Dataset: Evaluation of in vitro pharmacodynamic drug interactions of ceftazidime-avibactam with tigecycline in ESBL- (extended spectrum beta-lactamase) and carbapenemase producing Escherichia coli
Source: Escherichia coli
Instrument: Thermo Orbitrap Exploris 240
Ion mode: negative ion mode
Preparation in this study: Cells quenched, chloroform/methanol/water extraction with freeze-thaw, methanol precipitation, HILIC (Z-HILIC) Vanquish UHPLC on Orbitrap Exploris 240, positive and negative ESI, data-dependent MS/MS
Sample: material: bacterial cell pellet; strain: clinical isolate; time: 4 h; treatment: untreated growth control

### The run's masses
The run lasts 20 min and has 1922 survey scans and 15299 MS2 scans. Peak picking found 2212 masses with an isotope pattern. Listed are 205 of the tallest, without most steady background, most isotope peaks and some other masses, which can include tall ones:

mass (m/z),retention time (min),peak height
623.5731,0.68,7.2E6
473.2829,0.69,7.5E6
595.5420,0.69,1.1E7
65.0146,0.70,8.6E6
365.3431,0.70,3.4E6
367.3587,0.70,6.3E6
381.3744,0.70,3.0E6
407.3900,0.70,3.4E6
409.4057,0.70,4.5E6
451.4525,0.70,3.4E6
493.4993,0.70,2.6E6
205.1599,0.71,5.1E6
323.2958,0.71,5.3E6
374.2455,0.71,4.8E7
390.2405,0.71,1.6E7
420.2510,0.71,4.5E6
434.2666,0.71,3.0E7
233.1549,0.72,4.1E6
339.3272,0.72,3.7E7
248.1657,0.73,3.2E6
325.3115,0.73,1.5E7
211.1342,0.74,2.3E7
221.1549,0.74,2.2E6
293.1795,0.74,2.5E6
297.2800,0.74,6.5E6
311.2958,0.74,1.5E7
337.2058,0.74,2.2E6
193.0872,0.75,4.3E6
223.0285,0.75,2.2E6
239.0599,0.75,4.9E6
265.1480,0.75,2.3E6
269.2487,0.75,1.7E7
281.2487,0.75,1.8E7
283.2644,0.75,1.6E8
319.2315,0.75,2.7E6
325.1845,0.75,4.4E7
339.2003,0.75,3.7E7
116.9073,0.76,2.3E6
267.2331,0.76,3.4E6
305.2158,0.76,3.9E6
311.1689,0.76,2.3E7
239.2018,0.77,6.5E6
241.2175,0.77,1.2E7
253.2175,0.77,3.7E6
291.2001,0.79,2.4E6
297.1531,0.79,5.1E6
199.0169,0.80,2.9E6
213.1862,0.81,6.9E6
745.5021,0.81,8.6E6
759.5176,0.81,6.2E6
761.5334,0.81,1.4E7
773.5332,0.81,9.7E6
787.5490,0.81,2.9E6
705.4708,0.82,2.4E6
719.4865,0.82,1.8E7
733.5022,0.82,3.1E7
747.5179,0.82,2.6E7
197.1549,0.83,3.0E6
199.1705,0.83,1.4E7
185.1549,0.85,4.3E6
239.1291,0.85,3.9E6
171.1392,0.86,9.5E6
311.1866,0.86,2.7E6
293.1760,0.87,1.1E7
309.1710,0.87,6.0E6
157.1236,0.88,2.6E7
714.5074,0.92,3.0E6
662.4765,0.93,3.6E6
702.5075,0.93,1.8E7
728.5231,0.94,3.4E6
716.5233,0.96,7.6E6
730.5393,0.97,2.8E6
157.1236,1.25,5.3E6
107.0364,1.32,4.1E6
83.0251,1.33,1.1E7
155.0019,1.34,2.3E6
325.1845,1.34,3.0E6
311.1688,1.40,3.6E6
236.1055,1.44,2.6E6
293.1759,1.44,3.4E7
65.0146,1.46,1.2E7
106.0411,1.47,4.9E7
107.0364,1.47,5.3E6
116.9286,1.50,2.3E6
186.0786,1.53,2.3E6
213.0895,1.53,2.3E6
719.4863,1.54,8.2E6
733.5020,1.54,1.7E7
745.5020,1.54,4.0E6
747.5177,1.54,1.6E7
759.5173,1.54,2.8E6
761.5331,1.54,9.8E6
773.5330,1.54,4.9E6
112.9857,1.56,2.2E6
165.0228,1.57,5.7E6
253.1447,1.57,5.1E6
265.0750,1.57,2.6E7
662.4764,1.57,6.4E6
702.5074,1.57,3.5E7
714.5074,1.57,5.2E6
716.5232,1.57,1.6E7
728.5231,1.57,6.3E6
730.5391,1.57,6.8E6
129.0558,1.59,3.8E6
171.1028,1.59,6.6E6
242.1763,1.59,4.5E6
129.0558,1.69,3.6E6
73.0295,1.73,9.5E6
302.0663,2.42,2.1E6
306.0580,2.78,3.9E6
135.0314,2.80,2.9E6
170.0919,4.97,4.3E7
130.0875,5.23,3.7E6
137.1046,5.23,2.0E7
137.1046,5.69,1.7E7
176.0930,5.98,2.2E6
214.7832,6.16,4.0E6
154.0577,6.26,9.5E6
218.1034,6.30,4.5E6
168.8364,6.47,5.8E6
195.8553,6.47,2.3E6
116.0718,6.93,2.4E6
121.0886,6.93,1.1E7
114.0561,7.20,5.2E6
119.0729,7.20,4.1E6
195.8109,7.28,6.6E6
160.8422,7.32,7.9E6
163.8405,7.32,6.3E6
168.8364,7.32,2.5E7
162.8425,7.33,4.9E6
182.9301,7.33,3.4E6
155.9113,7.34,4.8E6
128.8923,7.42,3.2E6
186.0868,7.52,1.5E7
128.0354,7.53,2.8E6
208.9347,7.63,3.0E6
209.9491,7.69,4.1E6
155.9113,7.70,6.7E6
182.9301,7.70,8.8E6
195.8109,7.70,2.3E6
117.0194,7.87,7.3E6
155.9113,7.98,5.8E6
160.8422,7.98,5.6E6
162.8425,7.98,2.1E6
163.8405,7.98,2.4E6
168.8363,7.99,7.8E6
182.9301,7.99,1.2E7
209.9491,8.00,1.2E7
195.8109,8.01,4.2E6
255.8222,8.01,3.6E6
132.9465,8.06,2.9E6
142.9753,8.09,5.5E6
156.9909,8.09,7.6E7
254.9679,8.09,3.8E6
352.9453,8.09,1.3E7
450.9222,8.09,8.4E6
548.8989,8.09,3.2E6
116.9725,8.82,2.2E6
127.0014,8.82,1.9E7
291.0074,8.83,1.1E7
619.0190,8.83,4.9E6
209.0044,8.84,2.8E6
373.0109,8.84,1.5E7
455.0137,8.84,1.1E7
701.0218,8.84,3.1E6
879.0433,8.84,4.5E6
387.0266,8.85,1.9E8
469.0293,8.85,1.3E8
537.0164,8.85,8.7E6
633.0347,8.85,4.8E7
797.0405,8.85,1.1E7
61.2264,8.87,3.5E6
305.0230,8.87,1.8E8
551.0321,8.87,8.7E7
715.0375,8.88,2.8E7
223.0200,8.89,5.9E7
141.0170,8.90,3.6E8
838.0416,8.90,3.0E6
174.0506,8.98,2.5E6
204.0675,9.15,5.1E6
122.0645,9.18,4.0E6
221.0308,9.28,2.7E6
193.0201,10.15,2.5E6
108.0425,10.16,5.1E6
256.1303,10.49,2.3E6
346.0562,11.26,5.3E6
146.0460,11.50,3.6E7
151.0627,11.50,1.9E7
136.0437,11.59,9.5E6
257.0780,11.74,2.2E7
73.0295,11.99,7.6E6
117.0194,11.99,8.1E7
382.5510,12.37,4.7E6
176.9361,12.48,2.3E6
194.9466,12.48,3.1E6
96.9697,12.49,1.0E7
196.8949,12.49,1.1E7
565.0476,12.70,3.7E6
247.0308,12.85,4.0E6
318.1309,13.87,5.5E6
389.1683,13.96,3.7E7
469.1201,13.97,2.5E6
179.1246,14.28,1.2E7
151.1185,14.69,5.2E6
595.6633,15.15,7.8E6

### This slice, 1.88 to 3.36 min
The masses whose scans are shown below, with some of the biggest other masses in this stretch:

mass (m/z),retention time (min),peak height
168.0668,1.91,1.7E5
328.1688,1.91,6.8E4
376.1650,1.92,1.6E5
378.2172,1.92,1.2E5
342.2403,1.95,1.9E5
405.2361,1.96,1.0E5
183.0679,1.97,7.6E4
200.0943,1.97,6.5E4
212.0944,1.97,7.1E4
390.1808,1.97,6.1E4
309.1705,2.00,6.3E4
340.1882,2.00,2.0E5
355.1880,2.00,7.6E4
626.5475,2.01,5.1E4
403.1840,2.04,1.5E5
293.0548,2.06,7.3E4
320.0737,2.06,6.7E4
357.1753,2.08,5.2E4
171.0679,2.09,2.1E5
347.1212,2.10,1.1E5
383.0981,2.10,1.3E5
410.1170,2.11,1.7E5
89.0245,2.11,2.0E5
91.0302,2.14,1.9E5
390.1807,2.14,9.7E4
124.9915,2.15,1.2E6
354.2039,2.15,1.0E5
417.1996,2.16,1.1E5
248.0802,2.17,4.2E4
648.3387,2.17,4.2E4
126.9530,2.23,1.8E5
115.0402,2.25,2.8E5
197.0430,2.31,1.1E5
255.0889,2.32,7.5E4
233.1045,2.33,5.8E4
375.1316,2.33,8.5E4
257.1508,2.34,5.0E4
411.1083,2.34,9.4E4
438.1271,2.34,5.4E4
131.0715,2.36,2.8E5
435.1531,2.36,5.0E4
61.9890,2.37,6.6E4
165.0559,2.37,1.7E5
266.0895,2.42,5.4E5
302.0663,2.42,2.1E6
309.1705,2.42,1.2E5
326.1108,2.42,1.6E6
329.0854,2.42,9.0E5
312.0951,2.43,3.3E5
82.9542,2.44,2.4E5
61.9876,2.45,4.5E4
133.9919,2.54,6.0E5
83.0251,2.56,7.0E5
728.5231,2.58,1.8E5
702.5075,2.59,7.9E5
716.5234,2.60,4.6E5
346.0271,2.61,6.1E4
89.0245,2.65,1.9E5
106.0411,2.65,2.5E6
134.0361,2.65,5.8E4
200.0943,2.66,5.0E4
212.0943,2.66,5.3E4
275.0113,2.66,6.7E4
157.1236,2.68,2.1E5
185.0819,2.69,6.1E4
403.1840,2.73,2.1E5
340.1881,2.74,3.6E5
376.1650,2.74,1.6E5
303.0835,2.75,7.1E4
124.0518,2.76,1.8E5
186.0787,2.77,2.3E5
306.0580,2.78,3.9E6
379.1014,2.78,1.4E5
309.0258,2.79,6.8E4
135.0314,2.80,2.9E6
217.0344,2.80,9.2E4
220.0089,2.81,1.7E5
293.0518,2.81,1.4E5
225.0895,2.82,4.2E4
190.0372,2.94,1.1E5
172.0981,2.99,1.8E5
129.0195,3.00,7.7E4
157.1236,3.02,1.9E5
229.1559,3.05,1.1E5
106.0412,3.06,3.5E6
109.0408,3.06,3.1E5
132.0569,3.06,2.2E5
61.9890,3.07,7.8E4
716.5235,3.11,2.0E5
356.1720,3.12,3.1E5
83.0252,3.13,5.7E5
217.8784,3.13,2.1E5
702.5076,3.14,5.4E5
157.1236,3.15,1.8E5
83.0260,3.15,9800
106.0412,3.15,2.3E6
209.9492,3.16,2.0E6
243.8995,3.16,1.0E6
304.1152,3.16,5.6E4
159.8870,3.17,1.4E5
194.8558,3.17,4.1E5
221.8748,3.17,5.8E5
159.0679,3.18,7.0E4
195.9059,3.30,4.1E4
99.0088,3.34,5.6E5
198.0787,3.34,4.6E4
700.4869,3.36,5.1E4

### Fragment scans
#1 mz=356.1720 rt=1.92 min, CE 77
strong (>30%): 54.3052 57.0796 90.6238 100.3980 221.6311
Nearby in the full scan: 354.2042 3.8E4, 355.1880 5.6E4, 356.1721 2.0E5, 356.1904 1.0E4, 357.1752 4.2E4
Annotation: Best ion formula, uncertain: C17H26NO7-. This ion alone may not settle the call. Some main peaks are unassigned, so the spectrum may be mixed.

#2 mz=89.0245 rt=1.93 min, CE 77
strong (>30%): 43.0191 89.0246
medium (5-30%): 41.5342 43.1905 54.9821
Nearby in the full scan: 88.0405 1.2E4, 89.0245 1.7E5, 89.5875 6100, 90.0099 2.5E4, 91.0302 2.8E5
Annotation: Ion formula C3H5O3-; adduct and structure open. A better scan would help confirm this.

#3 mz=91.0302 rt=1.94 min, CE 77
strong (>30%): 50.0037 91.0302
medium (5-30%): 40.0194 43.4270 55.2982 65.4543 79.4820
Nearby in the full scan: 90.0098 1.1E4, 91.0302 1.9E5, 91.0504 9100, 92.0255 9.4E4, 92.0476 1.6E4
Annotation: Ion formula C5H3N2-; adduct and structure open. A better scan would help confirm this.

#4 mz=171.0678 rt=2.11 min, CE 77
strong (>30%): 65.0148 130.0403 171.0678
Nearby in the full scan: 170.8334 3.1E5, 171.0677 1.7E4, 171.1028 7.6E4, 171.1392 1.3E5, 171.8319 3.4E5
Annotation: C9H7N4-; most likely C9H8N4 as [M-H]-. No structure assigned. Estimated probability 0.96.
Peak formulas, by exact mass:
  m/z 171.0678 C9H7N4- (precursor)
  m/z 130.0403 C7H4N3- (C2H3N lost)
  m/z 65.0148 C3HN2-

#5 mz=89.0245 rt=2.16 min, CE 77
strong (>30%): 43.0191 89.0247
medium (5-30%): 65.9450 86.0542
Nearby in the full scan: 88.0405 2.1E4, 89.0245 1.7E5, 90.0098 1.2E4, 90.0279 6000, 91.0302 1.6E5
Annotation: Ion formula C3H5O3-; adduct and structure open. Estimated probability 1.00.
Peak formulas, by exact mass:
  m/z 89.0247 C3H5O3- (precursor)
  m/z 43.0191 C2H3O- (CH2O2 lost)

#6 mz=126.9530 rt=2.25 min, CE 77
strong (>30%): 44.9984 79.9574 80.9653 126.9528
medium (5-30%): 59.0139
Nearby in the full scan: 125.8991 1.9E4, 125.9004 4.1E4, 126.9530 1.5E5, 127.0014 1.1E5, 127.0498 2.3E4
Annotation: CH3O3S2-; most likely CH4O3S2 as [M-H]-. No structure assigned. Estimated probability 0.95.
Chance of each structure for CH4O3S2 [M-H]-:
  sulfanylmethanesulfonic acid, O=S(=O)(O)CS: 38%
  sulfosulfanylmethane, CSS(=O)(=O)O: 37%
  something else: 25%
Peak formulas, by exact mass:
  m/z 126.9528 CH3O3S2- (precursor)
  m/z 80.9653 HO3S- (CH2S lost)
  m/z 44.9984 CHO2- (H2OS2 lost)

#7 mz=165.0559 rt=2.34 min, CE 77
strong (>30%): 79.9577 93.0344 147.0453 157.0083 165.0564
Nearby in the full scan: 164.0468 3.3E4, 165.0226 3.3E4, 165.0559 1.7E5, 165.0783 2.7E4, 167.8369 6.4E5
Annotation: Ion formula C9H9O3-; adduct and structure open. Estimated probability 1.00.
Peak formulas, by exact mass:
  m/z 165.0564 C9H9O3- (precursor)
  m/z 147.0453 C9H7O2- (H2O lost)
  m/z 93.0344 C6H5O- (C3H4O2 lost)

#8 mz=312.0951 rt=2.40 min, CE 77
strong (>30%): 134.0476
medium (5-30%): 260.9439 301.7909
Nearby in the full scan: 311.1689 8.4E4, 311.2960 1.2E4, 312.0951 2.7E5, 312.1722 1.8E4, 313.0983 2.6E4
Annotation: Ion formula C11H14N5O6-; adduct and structure open. Estimated probability 0.92.
Peak formulas, by exact mass:
  m/z 134.0476 C5H4N5-

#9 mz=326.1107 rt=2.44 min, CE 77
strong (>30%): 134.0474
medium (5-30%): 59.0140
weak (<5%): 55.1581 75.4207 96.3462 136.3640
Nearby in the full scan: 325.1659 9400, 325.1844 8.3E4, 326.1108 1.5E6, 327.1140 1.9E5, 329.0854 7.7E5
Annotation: Appears at about the same time as scan 8, and the two masses fit one molecule, C10H13N5O4, as [M+HCOO]- there and [M+CH3COO]- here. Likely Adenosine, Nc1ncnc2c1ncn2C1OC(CO)C(O)C1O (C10H13N5O4, [M+CH3COO]-). Estimated probability 0.72.
Chance of each structure for C10H13N5O4 [M+CH3COO]-:
  Adenosine, Nc1ncnc2c1ncn2C1OC(CO)C(O)C1O: 72%
  something else: 28%
Peak formulas, by exact mass:
  m/z 134.0474 C5H4N5- deprotonated adenine
  m/z 59.0140 C2H3O2-

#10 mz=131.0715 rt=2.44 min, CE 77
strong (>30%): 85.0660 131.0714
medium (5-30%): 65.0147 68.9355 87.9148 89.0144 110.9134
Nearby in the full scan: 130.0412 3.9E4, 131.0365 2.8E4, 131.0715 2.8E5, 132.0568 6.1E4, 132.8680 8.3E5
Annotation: Ion formula C6H11O3-; adduct and structure open. Estimated probability 1.00.
Peak formulas, by exact mass:
  m/z 131.0714 C6H11O3- (precursor)
  m/z 85.0660 C5H9O- (CH2O2 lost)

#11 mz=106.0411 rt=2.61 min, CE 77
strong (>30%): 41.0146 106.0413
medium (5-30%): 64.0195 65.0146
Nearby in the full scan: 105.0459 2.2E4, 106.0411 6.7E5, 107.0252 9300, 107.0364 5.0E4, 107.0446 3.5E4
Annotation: C5H4N3-; most likely C5H5N3 as [M-H]-. No structure assigned. Estimated probability 0.90.
Chance of each structure for C5H5N3 [M-H]-:
  5-ethynyl-1H-imidazol-2-amine, C#Cc1cnc(N)[nH]1: 11%
  CC(CC#N)=NC#N (in silico): 4%
  something else: 85%
Peak formulas, by exact mass:
  m/z 106.0413 C5H4N3- (precursor)
  m/z 65.0146 C3HN2- (C2H3N lost)
  m/z 64.0195 C4H2N- (CH2N2 lost)

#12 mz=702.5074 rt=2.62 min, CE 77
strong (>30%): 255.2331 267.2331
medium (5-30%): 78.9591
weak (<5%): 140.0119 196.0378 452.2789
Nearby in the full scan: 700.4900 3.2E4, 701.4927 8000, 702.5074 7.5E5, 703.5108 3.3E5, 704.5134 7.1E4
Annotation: The fragments point to phosphatidylethanolamine: PE 16:0_17:1, C38H74NO8P, [M-H]-. Chain lengths come from the fragments; sn-positions and double-bond positions are open.
Peak formulas, by exact mass:
  m/z 267.2331 C17H31O2-
  m/z 255.2331 C16H31O2-
  m/z 140.0119 C2H7NO4P-
  m/z 78.9591 O3P-

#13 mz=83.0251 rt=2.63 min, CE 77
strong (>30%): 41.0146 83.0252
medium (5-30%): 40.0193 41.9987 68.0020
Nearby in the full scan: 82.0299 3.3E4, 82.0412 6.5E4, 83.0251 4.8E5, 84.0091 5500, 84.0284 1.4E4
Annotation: C3H3N2O-; most likely C3H4N2O as [M-H]-. No structure assigned. Estimated probability 0.98.
Chance of each structure for C3H4N2O [M-H]-:
  N-cyanoacetamide, CC(=O)NC#N: 25%
  something else: 75%
Peak formulas, by exact mass:
  m/z 83.0252 C3H3N2O- (precursor)
  m/z 68.0020 C2N2O-•
  m/z 41.9987 CNO- (C2H3N lost)
  m/z 40.0193 C2H2N- (HNCO lost)

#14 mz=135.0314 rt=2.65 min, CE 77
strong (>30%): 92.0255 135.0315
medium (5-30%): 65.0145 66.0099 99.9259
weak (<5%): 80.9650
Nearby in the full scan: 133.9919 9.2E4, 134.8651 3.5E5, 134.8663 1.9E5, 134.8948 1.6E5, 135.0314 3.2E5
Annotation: Ion formula C5H3N4O-; adduct and structure open. Estimated probability 1.00.
Peak formulas, by exact mass:
  m/z 135.0315 C5H3N4O- (precursor)
  m/z 92.0255 C4H2N3- (HNCO lost)
  m/z 65.0145 C3HN2- (C2H2N2O lost)

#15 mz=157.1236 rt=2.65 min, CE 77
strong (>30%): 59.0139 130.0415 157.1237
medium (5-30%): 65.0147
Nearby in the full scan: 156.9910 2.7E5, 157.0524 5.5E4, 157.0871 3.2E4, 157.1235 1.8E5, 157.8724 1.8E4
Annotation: C9H17O2-; most likely C9H18O2 as [M-H]-. No structure assigned. Estimated probability 0.99.
Chance of each structure for C9H18O2 [M-H]-:
  3,5,5-trimethyl-hexanoic acid, CC(CC(=O)O)CC(C)(C)C: 10%
  something else: 90%
Peak formulas, by exact mass:
  m/z 157.1237 C9H17O2- (precursor)
  m/z 59.0139 C2H3O2- (C7H14 lost)

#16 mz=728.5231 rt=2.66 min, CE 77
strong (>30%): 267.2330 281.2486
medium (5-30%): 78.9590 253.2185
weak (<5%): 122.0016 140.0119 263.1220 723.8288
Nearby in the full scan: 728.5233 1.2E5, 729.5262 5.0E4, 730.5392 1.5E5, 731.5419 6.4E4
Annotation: PE 17:1_18:1, C40H76NO8P, [M-H]-; phosphatidylethanolamine by its class-specific fragments.
Peak formulas, by exact mass:
  m/z 281.2486 C18H33O2-
  m/z 267.2330 C17H31O2-
  m/z 253.2185 C16H29O2-
  m/z 140.0119 C2H7NO4P-
  m/z 78.9590 O3P-

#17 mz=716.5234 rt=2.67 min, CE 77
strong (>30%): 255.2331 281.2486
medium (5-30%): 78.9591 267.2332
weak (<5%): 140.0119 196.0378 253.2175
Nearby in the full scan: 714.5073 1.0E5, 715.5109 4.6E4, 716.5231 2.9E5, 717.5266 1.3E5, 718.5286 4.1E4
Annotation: Level 3: PE 16:0_18:1 | C39H76NO8P | [M-H]-. Chain lengths come from the fragments; sn-positions and double-bond positions are open.
Peak formulas, by exact mass:
  m/z 281.2486 C18H33O2-
  m/z 267.2332 C17H31O2-
  m/z 255.2331 C16H31O2-
  m/z 140.0119 C2H7NO4P-
  m/z 78.9591 O3P-

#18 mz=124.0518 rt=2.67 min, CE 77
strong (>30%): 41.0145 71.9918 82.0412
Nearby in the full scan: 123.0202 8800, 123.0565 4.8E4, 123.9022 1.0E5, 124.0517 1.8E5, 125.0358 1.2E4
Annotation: C5H6N3O-; most likely C5H7N3O as [M-H]-. No structure assigned. Estimated probability 0.96.
Peak formulas, by exact mass:
  m/z 82.0412 C3H4N3- (C2H2O lost)

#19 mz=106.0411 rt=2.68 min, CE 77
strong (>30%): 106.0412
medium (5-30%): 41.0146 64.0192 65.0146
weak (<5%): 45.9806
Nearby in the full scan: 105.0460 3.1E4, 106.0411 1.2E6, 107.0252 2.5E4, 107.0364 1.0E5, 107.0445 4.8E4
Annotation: Ion formula C5H4N3-; adduct and structure open. Estimated probability 1.00.
Peak formulas, by exact mass:
  m/z 106.0412 C5H4N3- (precursor)
  m/z 65.0146 C3HN2- (C2H3N lost)
  m/z 64.0192 C4H2N- (CH2N2 lost)

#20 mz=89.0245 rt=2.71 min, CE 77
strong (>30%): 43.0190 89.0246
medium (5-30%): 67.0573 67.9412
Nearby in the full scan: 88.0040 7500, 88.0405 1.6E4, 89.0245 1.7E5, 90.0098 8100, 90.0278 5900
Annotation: Ion formula C3H5O3-; adduct and structure open. Estimated probability 1.00.
Peak formulas, by exact mass:
  m/z 89.0246 C3H5O3- (precursor)
  m/z 43.0190 C2H3O- (CH2O2 lost)

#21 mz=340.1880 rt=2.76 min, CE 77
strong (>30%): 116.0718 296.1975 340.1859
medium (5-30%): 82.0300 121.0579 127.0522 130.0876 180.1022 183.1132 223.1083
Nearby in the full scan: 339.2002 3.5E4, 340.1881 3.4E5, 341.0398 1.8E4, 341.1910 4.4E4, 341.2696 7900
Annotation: Ion formula C16H26N3O5-; adduct and structure open. Estimated probability 0.99.
Peak formulas, by exact mass:
  m/z 340.1859 C16H26N3O5- (precursor)
  m/z 296.1975 C15H26N3O3- (CO2 lost)
  m/z 223.1083 C11H15N2O3-
  m/z 183.1132 C9H15N2O2-
  m/z 180.1022 C10H14NO2-
  m/z 130.0876 C6H12NO2-
  m/z 127.0522 C5H7N2O2-
  m/z 116.0718 C5H10NO2-
  m/z 82.0300 C4H4NO-

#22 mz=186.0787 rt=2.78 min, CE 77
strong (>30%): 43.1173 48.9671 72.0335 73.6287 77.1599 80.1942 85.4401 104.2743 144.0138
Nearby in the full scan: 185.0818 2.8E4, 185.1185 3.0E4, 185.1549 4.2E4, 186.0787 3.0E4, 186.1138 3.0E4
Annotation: Best ion formula, uncertain: C9H8N5-. Some main peaks are unassigned, so the spectrum may be mixed. The spectrum may be mixed.

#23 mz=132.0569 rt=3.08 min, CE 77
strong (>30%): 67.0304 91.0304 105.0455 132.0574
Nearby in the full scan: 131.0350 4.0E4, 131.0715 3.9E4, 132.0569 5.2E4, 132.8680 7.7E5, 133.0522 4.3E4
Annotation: C7H6N3-; most likely C7H7N3 as [M-H]-. No structure assigned. Estimated probability 0.99.
Chance of each structure for C7H7N3 [M-H]-:
  4-(1H-imidazol-5-yl)but-3-enenitrile, N#CCC=Cc1cnc[nH]1: 5%
  3-(cyanomethyl)pentanedinitrile, N#CCC(CC#N)CC#N: 5%
  1-(1H-pyrrol-2-yl)imidazole, c1c[nH]c(-n2ccnc2)c1: 4%
  something else: 86%
Peak formulas, by exact mass:
  m/z 132.0574 C7H6N3- (precursor)
  m/z 105.0455 C6H5N2- (HCN lost)
  m/z 91.0304 C5H3N2- (C2H3N lost)
  m/z 67.0304 C3H3N2- (C4H3N lost)

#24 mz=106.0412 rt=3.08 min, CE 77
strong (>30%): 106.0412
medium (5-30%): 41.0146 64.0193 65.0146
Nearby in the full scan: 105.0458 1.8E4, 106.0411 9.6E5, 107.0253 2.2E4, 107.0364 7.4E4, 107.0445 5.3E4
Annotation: Ion formula C5H4N3-; adduct and structure open. Estimated probability 1.00.
Peak formulas, by exact mass:
  m/z 106.0412 C5H4N3- (precursor)
  m/z 65.0146 C3HN2- (C2H3N lost)
  m/z 64.0193 C4H2N- (CH2N2 lost)

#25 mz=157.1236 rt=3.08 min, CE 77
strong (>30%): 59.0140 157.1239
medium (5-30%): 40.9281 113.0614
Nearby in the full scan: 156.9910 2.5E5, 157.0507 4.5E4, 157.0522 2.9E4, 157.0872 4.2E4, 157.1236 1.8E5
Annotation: C9H17O2-; most likely C9H18O2 as [M-H]-. No structure assigned. Estimated probability 0.93.
Chance of each structure for C9H18O2 [M-H]-:
  Heptyl acetate, CCCCCCCOC(C)=O: 28%
  something else: 72%
Peak formulas, by exact mass:
  m/z 157.1239 C9H17O2- (precursor)
  m/z 113.0614 C6H9O2- (C3H8 lost)
  m/z 59.0140 C2H3O2- (C7H14 lost)

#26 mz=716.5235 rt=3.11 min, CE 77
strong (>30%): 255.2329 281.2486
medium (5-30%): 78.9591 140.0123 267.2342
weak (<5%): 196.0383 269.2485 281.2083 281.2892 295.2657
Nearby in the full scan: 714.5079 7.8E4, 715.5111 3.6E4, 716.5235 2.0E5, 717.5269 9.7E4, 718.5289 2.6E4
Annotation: Level 3: PE 16:0_18:1 | C39H76NO8P | [M-H]-. Chain lengths come from the fragments; sn-positions and double-bond positions are open.
Peak formulas, by exact mass:
  m/z 281.2486 C18H33O2-
  m/z 267.2342 C17H31O2-
  m/z 255.2329 C16H31O2-
  m/z 140.0123 C2H7NO4P-
  m/z 78.9591 O3P-

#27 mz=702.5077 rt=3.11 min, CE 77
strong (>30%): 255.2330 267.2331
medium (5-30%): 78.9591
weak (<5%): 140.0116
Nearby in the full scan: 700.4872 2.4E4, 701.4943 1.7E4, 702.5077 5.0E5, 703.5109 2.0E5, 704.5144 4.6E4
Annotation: Level 3: PE 16:0_17:1 | C38H74NO8P | [M-H]-. Chain lengths come from the fragments; sn-positions and double-bond positions are open.
Peak formulas, by exact mass:
  m/z 267.2331 C17H31O2-
  m/z 255.2330 C16H31O2-
  m/z 140.0116 C2H7NO4P-
  m/z 78.9591 O3P-

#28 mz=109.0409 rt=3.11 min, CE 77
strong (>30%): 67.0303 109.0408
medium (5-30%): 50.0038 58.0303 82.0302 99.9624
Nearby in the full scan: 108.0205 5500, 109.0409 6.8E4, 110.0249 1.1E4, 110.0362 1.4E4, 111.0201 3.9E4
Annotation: Ion formula C5H5N2O-; adduct and structure open. Estimated probability 1.00.
Peak formulas, by exact mass:
  m/z 109.0408 C5H5N2O- (precursor)
  m/z 82.0302 C4H4NO- (HCN lost)
  m/z 67.0303 C3H3N2- (C2H2O lost)
  m/z 50.0038 C3N- (C2H5NO lost)

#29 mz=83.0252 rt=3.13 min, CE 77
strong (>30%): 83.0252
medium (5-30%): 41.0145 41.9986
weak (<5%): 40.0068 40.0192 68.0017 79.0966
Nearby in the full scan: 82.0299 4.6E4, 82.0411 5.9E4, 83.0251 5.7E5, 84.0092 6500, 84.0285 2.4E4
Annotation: Ion formula C3H3N2O-; adduct and structure open. Estimated probability 1.00.
Peak formulas, by exact mass:
  m/z 83.0252 C3H3N2O- (precursor)
  m/z 68.0017 C2N2O-•
  m/z 41.9986 CNO- (C2H3N lost)
  m/z 40.0192 C2H2N- (HNCO lost)

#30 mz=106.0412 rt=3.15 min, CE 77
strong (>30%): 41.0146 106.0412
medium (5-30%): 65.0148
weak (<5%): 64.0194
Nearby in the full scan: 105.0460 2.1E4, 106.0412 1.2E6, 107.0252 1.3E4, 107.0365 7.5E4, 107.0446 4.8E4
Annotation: C5H4N3-; most likely C5H5N3 as [M-H]-. No structure assigned. Estimated probability 0.90.
Chance of each structure for C5H5N3 [M-H]-:
  5-ethynyl-1H-imidazol-2-amine, C#Cc1cnc(N)[nH]1: 11%
  CC(CC#N)=NC#N (in silico): 4%
  something else: 85%
Peak formulas, by exact mass:
  m/z 106.0412 C5H4N3- (precursor)
  m/z 65.0148 C3HN2- (C2H3N lost)
  m/z 64.0194 C4H2N- (CH2N2 lost)

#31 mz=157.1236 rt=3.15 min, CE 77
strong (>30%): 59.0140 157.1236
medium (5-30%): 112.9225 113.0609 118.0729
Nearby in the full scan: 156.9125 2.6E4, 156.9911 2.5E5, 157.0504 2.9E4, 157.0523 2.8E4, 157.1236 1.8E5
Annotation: C9H17O2-; most likely C9H18O2 as [M-H]-. No structure assigned. Estimated probability 0.98.
Peak formulas, by exact mass:
  m/z 157.1236 C9H17O2- (precursor)
  m/z 113.0609 C6H9O2- (C3H8 lost)
  m/z 59.0140 C2H3O2- (C7H14 lost)

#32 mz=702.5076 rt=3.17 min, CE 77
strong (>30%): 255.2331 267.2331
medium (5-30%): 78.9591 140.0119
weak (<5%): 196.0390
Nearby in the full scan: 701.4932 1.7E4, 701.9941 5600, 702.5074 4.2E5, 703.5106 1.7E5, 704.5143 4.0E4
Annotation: Fragments are those of a phosphatidylethanolamine. Mass fits PE 16:0_17:1, C38H74NO8P, as [M-H]-. Double-bond positions are not determined.
Peak formulas, by exact mass:
  m/z 267.2331 C17H31O2-
  m/z 255.2331 C16H31O2-
  m/z 140.0119 C2H7NO4P-
  m/z 78.9591 O3P-

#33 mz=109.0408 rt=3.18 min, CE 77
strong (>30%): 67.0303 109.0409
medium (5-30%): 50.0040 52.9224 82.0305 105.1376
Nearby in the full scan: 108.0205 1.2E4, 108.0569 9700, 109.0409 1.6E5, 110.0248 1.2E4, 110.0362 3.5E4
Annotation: C5H5N2O-; most likely C5H6N2O as [M-H]-. No structure assigned. Estimated probability 0.97.
Chance of each structure for C5H6N2O [M-H]-:
  N-[(Z)-2-cyanoethenyl]acetamide, CC(=O)NC=CC#N: 36%
  N-(1-cyanoethenyl)acetamide, C=C(C#N)NC(C)=O: 12%
  1-Acetylimidazole, CC(=O)n1ccnc1: 4%
  something else: 48%
Peak formulas, by exact mass:
  m/z 109.0409 C5H5N2O- (precursor)
  m/z 82.0305 C4H4NO- (HCN lost)
  m/z 67.0303 C3H3N2- (C2H2O lost)
  m/z 50.0040 C3N- (C2H5NO lost)

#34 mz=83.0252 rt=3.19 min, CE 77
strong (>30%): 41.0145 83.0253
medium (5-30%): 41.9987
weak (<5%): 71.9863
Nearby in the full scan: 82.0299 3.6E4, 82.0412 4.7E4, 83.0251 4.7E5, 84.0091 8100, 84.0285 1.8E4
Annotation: Ion formula C3H3N2O-; adduct and structure open. Estimated probability 1.00.
Chance of each structure for C3H4N2O [M-H]-:
  1,3-Dihydroimidazol-2-one, O=c1[nH]cc[nH]1: 28%
  Cyanoacetamide, N#CCC(N)=O: 5%
  4H-1,3-oxazol-5-imine, N=C1CN=CO1: 4%
  something else: 63%
Peak formulas, by exact mass:
  m/z 83.0253 C3H3N2O- (precursor)
  m/z 41.9987 CNO- (C2H3N lost)

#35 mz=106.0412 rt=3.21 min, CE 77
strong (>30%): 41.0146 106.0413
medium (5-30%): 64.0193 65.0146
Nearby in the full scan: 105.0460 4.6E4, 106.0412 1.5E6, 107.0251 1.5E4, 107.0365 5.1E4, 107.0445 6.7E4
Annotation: C5H4N3-; most likely C5H5N3 as [M-H]-. No structure assigned. Estimated probability 0.90.
Chance of each structure for C5H5N3 [M-H]-:
  5-ethynyl-1H-imidazol-2-amine, C#Cc1cnc(N)[nH]1: 11%
  CC(CC#N)=NC#N (in silico): 4%
  something else: 85%
Peak formulas, by exact mass:
  m/z 106.0413 C5H4N3- (precursor)
  m/z 65.0146 C3HN2- (C2H3N lost)
  m/z 64.0193 C4H2N- (CH2N2 lost)

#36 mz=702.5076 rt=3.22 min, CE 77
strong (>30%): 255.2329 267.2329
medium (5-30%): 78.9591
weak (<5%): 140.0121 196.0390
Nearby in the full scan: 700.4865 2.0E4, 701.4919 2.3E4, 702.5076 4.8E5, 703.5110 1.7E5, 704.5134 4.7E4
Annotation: Fragments are those of a phosphatidylethanolamine. Mass fits PE 16:0_17:1, C38H74NO8P, as [M-H]-. Double-bond positions are not determined.
Peak formulas, by exact mass:
  m/z 267.2329 C17H31O2-
  m/z 255.2329 C16H31O2-
  m/z 140.0121 C2H7NO4P-
  m/z 78.9591 O3P-

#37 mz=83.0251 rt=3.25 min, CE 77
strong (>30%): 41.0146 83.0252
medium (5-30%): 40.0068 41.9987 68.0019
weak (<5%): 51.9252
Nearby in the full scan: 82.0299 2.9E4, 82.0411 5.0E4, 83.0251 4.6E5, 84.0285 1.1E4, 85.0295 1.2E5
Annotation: C3H3N2O-; most likely C3H4N2O as [M-H]-. No structure assigned. Estimated probability 0.98.
Chance of each structure for C3H4N2O [M-H]-:
  N-cyanoacetamide, CC(=O)NC#N: 43%
  something else: 57%
Peak formulas, by exact mass:
  m/z 83.0252 C3H3N2O- (precursor)
  m/z 68.0019 C2N2O-•
  m/z 41.9987 CNO- (C2H3N lost)

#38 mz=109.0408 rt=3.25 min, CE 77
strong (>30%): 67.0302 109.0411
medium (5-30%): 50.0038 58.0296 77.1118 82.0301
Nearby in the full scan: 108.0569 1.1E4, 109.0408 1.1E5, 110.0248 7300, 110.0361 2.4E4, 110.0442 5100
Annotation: C5H5N2O-; most likely C5H6N2O as [M-H]-. No structure assigned. Estimated probability 0.99.
Chance of each structure for C5H6N2O [M-H]-:
  N-[(Z)-2-cyanoethenyl]acetamide, CC(=O)NC=CC#N: 36%
  N-(1-cyanoethenyl)acetamide, C=C(C#N)NC(C)=O: 12%
  1-Acetylimidazole, CC(=O)n1ccnc1: 4%
  something else: 48%
Peak formulas, by exact mass:
  m/z 109.0411 C5H5N2O- (precursor)
  m/z 82.0301 C4H4NO- (HCN lost)
  m/z 67.0302 C3H3N2- (C2H2O lost)
  m/z 50.0038 C3N- (C2H5NO lost)

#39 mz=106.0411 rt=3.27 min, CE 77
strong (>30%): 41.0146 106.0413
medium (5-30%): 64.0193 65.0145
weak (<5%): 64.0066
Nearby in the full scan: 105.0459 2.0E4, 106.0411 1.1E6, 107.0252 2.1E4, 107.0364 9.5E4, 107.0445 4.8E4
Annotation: Ion formula C5H4N3-; adduct and structure open. Estimated probability 1.00.
Peak formulas, by exact mass:
  m/z 106.0413 C5H4N3- (precursor)
  m/z 65.0145 C3HN2- (C2H3N lost)
  m/z 64.0193 C4H2N- (CH2N2 lost)

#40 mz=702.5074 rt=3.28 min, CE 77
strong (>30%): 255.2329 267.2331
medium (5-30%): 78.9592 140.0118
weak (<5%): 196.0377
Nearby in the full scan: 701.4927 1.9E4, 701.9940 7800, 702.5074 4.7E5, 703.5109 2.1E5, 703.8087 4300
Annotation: The fragments point to phosphatidylethanolamine: PE 16:0_17:1, C38H74NO8P, [M-H]-. Chain lengths come from the fragments; sn-positions and double-bond positions are open.
Peak formulas, by exact mass:
  m/z 267.2331 C17H31O2-
  m/z 255.2329 C16H31O2-
  m/z 140.0118 C2H7NO4P-
  m/z 78.9592 O3P-

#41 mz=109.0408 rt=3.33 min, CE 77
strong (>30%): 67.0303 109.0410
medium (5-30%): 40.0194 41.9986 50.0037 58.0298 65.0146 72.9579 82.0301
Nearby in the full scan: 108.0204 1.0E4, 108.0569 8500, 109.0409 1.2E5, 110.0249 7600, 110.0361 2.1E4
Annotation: C5H5N2O-; most likely C5H6N2O as [M-H]-. No structure assigned. Estimated probability 0.99.
Chance of each structure for C5H6N2O [M-H]-:
  N-[(Z)-2-cyanoethenyl]acetamide, CC(=O)NC=CC#N: 31%
  N-(1-cyanoethenyl)acetamide, C=C(C#N)NC(C)=O: 8%
  something else: 61%
Peak formulas, by exact mass:
  m/z 109.0410 C5H5N2O- (precursor)
  m/z 82.0301 C4H4NO- (HCN lost)
  m/z 67.0303 C3H3N2- (C2H2O lost)
  m/z 65.0146 C3HN2- (C2H4O lost)
  m/z 50.0037 C3N- (C2H5NO lost)
  m/z 41.9986 CNO- (C4H5N lost)
  m/z 40.0194 C2H2N- (C3H3NO lost)

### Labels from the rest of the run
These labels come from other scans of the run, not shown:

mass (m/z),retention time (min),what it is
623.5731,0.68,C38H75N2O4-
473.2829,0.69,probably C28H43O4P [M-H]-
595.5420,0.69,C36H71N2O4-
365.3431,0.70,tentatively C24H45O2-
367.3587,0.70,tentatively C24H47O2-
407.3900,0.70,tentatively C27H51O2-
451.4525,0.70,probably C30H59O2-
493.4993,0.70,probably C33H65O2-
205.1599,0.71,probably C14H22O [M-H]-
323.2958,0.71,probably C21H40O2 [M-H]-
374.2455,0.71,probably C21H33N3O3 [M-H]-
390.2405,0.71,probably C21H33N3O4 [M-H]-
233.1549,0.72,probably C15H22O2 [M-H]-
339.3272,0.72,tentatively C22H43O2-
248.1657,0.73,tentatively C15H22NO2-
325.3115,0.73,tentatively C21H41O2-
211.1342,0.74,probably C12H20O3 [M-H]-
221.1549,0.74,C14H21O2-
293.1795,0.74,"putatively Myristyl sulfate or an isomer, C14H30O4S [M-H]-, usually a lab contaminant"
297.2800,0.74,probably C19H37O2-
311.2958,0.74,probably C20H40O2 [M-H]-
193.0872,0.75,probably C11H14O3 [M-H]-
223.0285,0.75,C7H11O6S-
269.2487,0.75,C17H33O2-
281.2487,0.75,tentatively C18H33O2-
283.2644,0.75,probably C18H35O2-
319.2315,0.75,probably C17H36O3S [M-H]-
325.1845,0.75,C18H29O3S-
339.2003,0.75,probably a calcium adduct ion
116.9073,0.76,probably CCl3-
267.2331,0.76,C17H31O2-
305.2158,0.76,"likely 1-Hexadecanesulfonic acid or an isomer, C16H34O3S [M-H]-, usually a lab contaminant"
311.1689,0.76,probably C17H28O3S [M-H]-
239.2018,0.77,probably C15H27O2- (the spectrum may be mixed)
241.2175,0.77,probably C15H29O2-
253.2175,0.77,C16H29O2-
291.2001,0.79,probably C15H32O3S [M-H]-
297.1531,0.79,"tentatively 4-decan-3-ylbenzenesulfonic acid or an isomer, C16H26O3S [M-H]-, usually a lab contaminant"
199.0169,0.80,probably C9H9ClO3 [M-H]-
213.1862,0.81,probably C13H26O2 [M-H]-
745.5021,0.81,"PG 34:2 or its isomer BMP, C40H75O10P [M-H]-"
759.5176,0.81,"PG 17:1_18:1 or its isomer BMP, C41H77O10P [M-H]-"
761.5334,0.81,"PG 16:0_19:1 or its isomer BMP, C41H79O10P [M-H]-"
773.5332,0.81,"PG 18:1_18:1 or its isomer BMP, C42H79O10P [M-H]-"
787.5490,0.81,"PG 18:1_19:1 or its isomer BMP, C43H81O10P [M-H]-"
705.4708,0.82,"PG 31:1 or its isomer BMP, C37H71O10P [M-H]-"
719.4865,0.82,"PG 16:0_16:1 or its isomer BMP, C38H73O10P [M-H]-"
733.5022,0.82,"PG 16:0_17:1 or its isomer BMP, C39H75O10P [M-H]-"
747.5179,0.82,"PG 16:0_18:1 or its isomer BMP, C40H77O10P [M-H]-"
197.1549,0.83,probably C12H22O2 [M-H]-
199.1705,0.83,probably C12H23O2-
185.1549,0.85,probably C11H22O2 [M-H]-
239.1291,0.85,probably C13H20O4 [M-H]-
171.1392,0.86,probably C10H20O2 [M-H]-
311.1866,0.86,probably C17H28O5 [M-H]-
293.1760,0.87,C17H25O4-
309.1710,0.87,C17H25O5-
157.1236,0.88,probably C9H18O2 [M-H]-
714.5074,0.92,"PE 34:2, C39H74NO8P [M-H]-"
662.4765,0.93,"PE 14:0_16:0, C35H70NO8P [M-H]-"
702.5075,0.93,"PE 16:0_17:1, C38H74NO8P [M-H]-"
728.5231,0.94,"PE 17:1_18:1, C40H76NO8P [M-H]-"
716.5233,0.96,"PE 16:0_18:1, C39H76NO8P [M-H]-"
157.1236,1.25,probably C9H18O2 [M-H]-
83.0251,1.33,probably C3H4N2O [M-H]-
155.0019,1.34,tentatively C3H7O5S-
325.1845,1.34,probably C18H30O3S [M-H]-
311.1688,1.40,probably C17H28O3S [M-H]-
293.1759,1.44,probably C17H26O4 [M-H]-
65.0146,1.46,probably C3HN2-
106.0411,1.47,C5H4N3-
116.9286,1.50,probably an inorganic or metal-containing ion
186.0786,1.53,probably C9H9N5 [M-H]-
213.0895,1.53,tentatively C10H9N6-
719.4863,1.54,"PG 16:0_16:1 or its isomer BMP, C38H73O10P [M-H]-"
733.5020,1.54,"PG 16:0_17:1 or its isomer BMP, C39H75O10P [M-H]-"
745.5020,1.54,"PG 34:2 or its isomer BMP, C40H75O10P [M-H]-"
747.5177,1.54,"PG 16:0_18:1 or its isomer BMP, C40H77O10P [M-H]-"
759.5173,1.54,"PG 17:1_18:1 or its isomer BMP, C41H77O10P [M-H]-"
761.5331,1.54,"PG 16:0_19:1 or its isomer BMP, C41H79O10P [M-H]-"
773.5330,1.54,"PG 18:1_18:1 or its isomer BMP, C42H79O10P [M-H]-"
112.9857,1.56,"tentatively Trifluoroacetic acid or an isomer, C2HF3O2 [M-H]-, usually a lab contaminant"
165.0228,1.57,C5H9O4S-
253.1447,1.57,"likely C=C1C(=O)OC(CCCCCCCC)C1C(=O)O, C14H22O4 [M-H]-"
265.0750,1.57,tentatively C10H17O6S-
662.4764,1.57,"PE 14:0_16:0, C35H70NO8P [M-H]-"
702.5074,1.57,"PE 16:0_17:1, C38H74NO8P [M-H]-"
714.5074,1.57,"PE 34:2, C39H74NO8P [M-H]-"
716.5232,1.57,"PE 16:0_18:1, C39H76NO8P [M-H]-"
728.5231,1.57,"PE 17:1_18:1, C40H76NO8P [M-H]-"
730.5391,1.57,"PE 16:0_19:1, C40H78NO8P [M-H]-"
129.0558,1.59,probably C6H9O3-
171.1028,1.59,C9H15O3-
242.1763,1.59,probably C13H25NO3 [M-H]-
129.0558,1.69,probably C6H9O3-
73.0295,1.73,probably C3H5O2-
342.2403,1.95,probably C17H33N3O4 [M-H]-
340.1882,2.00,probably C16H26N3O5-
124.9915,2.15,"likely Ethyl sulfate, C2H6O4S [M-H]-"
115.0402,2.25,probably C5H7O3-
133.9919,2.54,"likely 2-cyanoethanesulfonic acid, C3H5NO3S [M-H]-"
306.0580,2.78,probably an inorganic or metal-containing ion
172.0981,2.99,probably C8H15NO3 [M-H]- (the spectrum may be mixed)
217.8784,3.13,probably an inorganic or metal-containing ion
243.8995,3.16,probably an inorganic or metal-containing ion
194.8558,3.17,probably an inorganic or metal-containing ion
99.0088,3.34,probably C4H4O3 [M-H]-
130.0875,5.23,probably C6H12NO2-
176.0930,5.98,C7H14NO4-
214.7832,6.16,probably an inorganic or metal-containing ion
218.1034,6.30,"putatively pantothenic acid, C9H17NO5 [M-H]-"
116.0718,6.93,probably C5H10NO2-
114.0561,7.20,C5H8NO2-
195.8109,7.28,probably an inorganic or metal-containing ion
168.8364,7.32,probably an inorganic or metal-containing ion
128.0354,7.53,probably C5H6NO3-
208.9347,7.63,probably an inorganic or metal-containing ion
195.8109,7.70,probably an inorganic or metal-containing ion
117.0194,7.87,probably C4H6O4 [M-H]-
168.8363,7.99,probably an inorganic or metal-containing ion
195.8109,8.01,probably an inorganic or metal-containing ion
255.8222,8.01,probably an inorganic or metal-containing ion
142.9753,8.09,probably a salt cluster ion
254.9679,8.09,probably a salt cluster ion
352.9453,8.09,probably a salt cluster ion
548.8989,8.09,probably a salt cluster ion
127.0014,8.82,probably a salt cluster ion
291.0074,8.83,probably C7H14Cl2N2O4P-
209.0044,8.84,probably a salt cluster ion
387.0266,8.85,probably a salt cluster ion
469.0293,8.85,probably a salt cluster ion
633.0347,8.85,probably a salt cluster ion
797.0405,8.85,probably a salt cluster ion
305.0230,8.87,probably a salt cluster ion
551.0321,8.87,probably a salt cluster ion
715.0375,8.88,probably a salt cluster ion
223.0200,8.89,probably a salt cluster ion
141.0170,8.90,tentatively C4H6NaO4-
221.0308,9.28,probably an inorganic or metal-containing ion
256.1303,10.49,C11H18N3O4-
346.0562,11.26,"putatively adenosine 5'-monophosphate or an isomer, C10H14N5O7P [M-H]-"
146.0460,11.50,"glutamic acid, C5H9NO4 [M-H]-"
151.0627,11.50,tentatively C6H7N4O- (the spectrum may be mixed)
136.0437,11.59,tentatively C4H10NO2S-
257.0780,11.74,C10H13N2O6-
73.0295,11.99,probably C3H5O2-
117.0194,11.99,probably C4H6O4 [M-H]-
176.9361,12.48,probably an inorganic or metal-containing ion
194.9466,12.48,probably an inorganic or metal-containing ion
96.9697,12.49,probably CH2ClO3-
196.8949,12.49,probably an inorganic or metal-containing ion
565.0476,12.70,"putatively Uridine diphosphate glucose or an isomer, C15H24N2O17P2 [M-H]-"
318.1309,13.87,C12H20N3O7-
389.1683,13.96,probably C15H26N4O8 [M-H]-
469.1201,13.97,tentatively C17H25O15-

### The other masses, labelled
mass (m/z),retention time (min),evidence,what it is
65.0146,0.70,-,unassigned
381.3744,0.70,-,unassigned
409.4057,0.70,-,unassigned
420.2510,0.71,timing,probably [M+HCOO]- of the molecule that gives 374.2455 (C21H33N3O3)
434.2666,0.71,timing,probably [M+CH3COO]- of the molecule that gives 374.2455 (C21H33N3O3)
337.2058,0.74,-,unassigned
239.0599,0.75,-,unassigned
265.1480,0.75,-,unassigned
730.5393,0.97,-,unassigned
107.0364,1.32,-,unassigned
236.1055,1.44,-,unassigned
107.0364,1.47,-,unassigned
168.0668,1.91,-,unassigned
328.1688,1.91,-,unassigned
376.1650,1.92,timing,probably [M+Cl]- of the molecule that gives 340.1882 (C16H27N3O5)
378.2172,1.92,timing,probably [M+Cl]- of the molecule that gives 342.2403 (C17H33N3O4)
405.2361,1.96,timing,probably [M+NO3]- of the molecule that gives 342.2403 (C17H33N3O4)
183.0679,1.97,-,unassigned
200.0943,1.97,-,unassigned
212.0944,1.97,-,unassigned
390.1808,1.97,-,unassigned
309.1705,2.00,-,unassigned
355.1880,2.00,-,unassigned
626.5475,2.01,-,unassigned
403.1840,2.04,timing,probably [M+NO3]- of the molecule that gives 340.1882 (C16H27N3O5)
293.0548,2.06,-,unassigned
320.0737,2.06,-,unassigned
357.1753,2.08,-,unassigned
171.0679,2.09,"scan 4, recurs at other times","probably C9H8N4 [M-H]- (perhaps background, or a peak's tail)"
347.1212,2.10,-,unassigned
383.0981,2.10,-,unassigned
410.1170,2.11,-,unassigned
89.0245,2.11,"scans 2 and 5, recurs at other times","probably C3H5O3- (perhaps background, or a peak's tail)"
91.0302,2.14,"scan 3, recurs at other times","probably C5H3N2- (perhaps background, or a peak's tail)"
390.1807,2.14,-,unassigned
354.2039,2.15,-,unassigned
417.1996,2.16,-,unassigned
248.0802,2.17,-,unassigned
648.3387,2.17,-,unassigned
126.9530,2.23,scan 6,probably CH4O3S2 [M-H]-
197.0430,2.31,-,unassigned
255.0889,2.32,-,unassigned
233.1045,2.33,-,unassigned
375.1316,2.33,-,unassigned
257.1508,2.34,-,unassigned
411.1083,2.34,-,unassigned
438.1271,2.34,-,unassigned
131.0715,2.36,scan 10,C6H11O3-
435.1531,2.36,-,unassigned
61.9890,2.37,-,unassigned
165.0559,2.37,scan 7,C9H9O3-
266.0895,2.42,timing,probably [M-H]- of the molecule that gives 326.1108 (likely Adenosine)
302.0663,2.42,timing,probably [M+Cl]- of the molecule that gives 326.1108 (likely Adenosine)
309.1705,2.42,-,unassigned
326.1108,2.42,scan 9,"likely Adenosine, C10H13N5O4 [M+CH3COO]-"
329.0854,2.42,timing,probably [M+NO3]- of the molecule that gives 326.1108 (likely Adenosine)
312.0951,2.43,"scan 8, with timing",probably [M+HCOO]- of the molecule that gives 326.1108 (likely Adenosine)
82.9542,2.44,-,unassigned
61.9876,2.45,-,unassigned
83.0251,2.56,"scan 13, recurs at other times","probably C3H4N2O [M-H]- (perhaps background, or a peak's tail)"
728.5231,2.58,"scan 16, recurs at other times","PE 17:1_18:1, C40H76NO8P [M-H]- (perhaps background, or a peak's tail)"
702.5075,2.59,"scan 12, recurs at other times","PE 16:0_17:1, C38H74NO8P [M-H]- (perhaps background, or a peak's tail)"
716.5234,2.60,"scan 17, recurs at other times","PE 16:0_18:1, C39H76NO8P [M-H]- (perhaps background, or a peak's tail)"
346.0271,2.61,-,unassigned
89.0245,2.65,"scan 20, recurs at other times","C3H5O3- (perhaps background, or a peak's tail)"
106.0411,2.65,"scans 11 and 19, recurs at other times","probably C5H5N3 [M-H]- (perhaps background, or a peak's tail)"
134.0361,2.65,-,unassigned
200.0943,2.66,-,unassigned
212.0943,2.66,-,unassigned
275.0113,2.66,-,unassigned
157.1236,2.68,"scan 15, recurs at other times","probably C9H18O2 [M-H]- (perhaps background, or a peak's tail)"
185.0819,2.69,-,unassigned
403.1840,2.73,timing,probably [M+NO3]- of the molecule that gives 340.1881 (C16H27N3O5)
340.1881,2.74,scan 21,"C16H26N3O5-, which with 376.1650 and 403.1840 fits [M-H]- of C16H27N3O5"
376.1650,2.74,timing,probably [M+Cl]- of the molecule that gives 340.1881 (C16H27N3O5)
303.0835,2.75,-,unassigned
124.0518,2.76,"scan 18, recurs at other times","probably C5H7N3O [M-H]- (perhaps background, or a peak's tail)"
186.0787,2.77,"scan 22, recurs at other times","tentatively C9H8N5- (the spectrum may be mixed) (perhaps background, or a peak's tail)"
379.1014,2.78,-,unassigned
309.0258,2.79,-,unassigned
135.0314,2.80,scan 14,"C5H3N4O-, which with 217.0344 and 293.0518 fits [M-H]- of C5H4N4O"
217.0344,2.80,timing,probably [M-H+CH3COONa]- of the molecule that gives 135.0314 (C5H4N4O)
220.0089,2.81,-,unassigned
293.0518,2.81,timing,probably [2M+Na-2H]- of the molecule that gives 135.0314 (C5H4N4O)
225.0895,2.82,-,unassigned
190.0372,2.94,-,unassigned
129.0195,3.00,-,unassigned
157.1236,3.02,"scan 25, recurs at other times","probably C9H18O2 [M-H]- (perhaps background, or a peak's tail)"
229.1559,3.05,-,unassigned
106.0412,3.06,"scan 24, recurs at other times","C5H4N3- (perhaps background, or a peak's tail)"
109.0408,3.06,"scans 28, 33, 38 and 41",probably C5H6N2O [M-H]-
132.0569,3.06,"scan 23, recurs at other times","probably C7H7N3 [M-H]- (perhaps background, or a peak's tail)"
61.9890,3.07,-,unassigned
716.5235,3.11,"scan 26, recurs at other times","PE 16:0_18:1, C39H76NO8P [M-H]- (perhaps background, or a peak's tail)"
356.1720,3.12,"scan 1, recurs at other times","tentatively C17H26NO7- (the spectrum may be mixed) (perhaps background, or a peak's tail)"
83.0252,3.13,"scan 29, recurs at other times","C3H3N2O- (perhaps background, or a peak's tail)"
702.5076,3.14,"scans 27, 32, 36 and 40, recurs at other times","PE 16:0_17:1, C38H74NO8P [M-H]- (perhaps background, or a peak's tail)"
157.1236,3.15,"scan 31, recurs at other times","probably C9H18O2 [M-H]- (perhaps background, or a peak's tail)"
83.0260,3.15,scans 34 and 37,probably C3H4N2O [M-H]-
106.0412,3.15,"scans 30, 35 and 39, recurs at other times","probably C5H5N3 [M-H]- (perhaps background, or a peak's tail)"
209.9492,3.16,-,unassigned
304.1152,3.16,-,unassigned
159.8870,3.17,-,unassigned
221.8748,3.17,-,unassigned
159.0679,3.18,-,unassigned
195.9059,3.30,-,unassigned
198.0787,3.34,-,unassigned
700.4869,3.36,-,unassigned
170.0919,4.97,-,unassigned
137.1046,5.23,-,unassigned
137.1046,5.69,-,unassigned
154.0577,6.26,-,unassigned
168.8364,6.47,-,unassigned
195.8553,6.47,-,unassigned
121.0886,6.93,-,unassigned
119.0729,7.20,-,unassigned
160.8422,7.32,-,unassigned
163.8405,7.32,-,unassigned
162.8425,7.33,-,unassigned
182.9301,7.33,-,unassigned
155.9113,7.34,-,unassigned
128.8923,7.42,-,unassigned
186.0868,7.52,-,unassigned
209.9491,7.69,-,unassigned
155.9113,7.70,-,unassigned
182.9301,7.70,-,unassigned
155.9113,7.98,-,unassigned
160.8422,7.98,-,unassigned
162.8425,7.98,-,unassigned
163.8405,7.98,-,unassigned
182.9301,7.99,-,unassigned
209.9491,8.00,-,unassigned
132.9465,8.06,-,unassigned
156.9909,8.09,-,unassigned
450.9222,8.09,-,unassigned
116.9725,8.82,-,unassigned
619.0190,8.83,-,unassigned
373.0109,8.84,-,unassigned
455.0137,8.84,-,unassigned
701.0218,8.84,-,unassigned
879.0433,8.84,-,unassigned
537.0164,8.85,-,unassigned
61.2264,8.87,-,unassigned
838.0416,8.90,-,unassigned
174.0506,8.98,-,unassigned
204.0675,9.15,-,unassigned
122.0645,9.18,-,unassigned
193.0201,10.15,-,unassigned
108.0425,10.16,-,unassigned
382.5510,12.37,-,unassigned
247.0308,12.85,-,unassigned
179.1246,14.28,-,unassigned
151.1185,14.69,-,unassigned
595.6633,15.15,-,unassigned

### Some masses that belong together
- At 0.71 min, 3 masses probably come from one molecule, C21H33N3O3: 374.2455 [M-H]-, 420.2510 [M+HCOO]- and 434.2666 [M+CH3COO]-.
- At 1.95 min, 3 masses probably come from one molecule, C17H33N3O4: 342.2403 [M-H]-, 378.2172 [M+Cl]- and 405.2361 [M+NO3]-.
- At 2.00 min, 3 masses probably come from one molecule, C16H27N3O5: 340.1882 [M-H]-, 376.1650 [M+Cl]- and 403.1840 [M+NO3]-.
- At 2.42 min, 5 masses probably come from one molecule, likely Adenosine (C10H13N5O4): 326.1108 [M+CH3COO]-, 266.0895 [M-H]-, 312.0951 [M+HCOO]-, 302.0663 [M+Cl]- and 329.0854 [M+NO3]-.
- At 2.74 min, 3 masses probably come from one molecule, C16H27N3O5: 340.1881 [M-H]-, 376.1650 [M+Cl]- and 403.1840 [M+NO3]-.
- At 2.80 min, 3 masses probably come from one molecule, C5H4N4O: 135.0314 [M-H]-, 217.0344 [M-H+CH3COONa]- and 293.0518 [2M+Na-2H]-.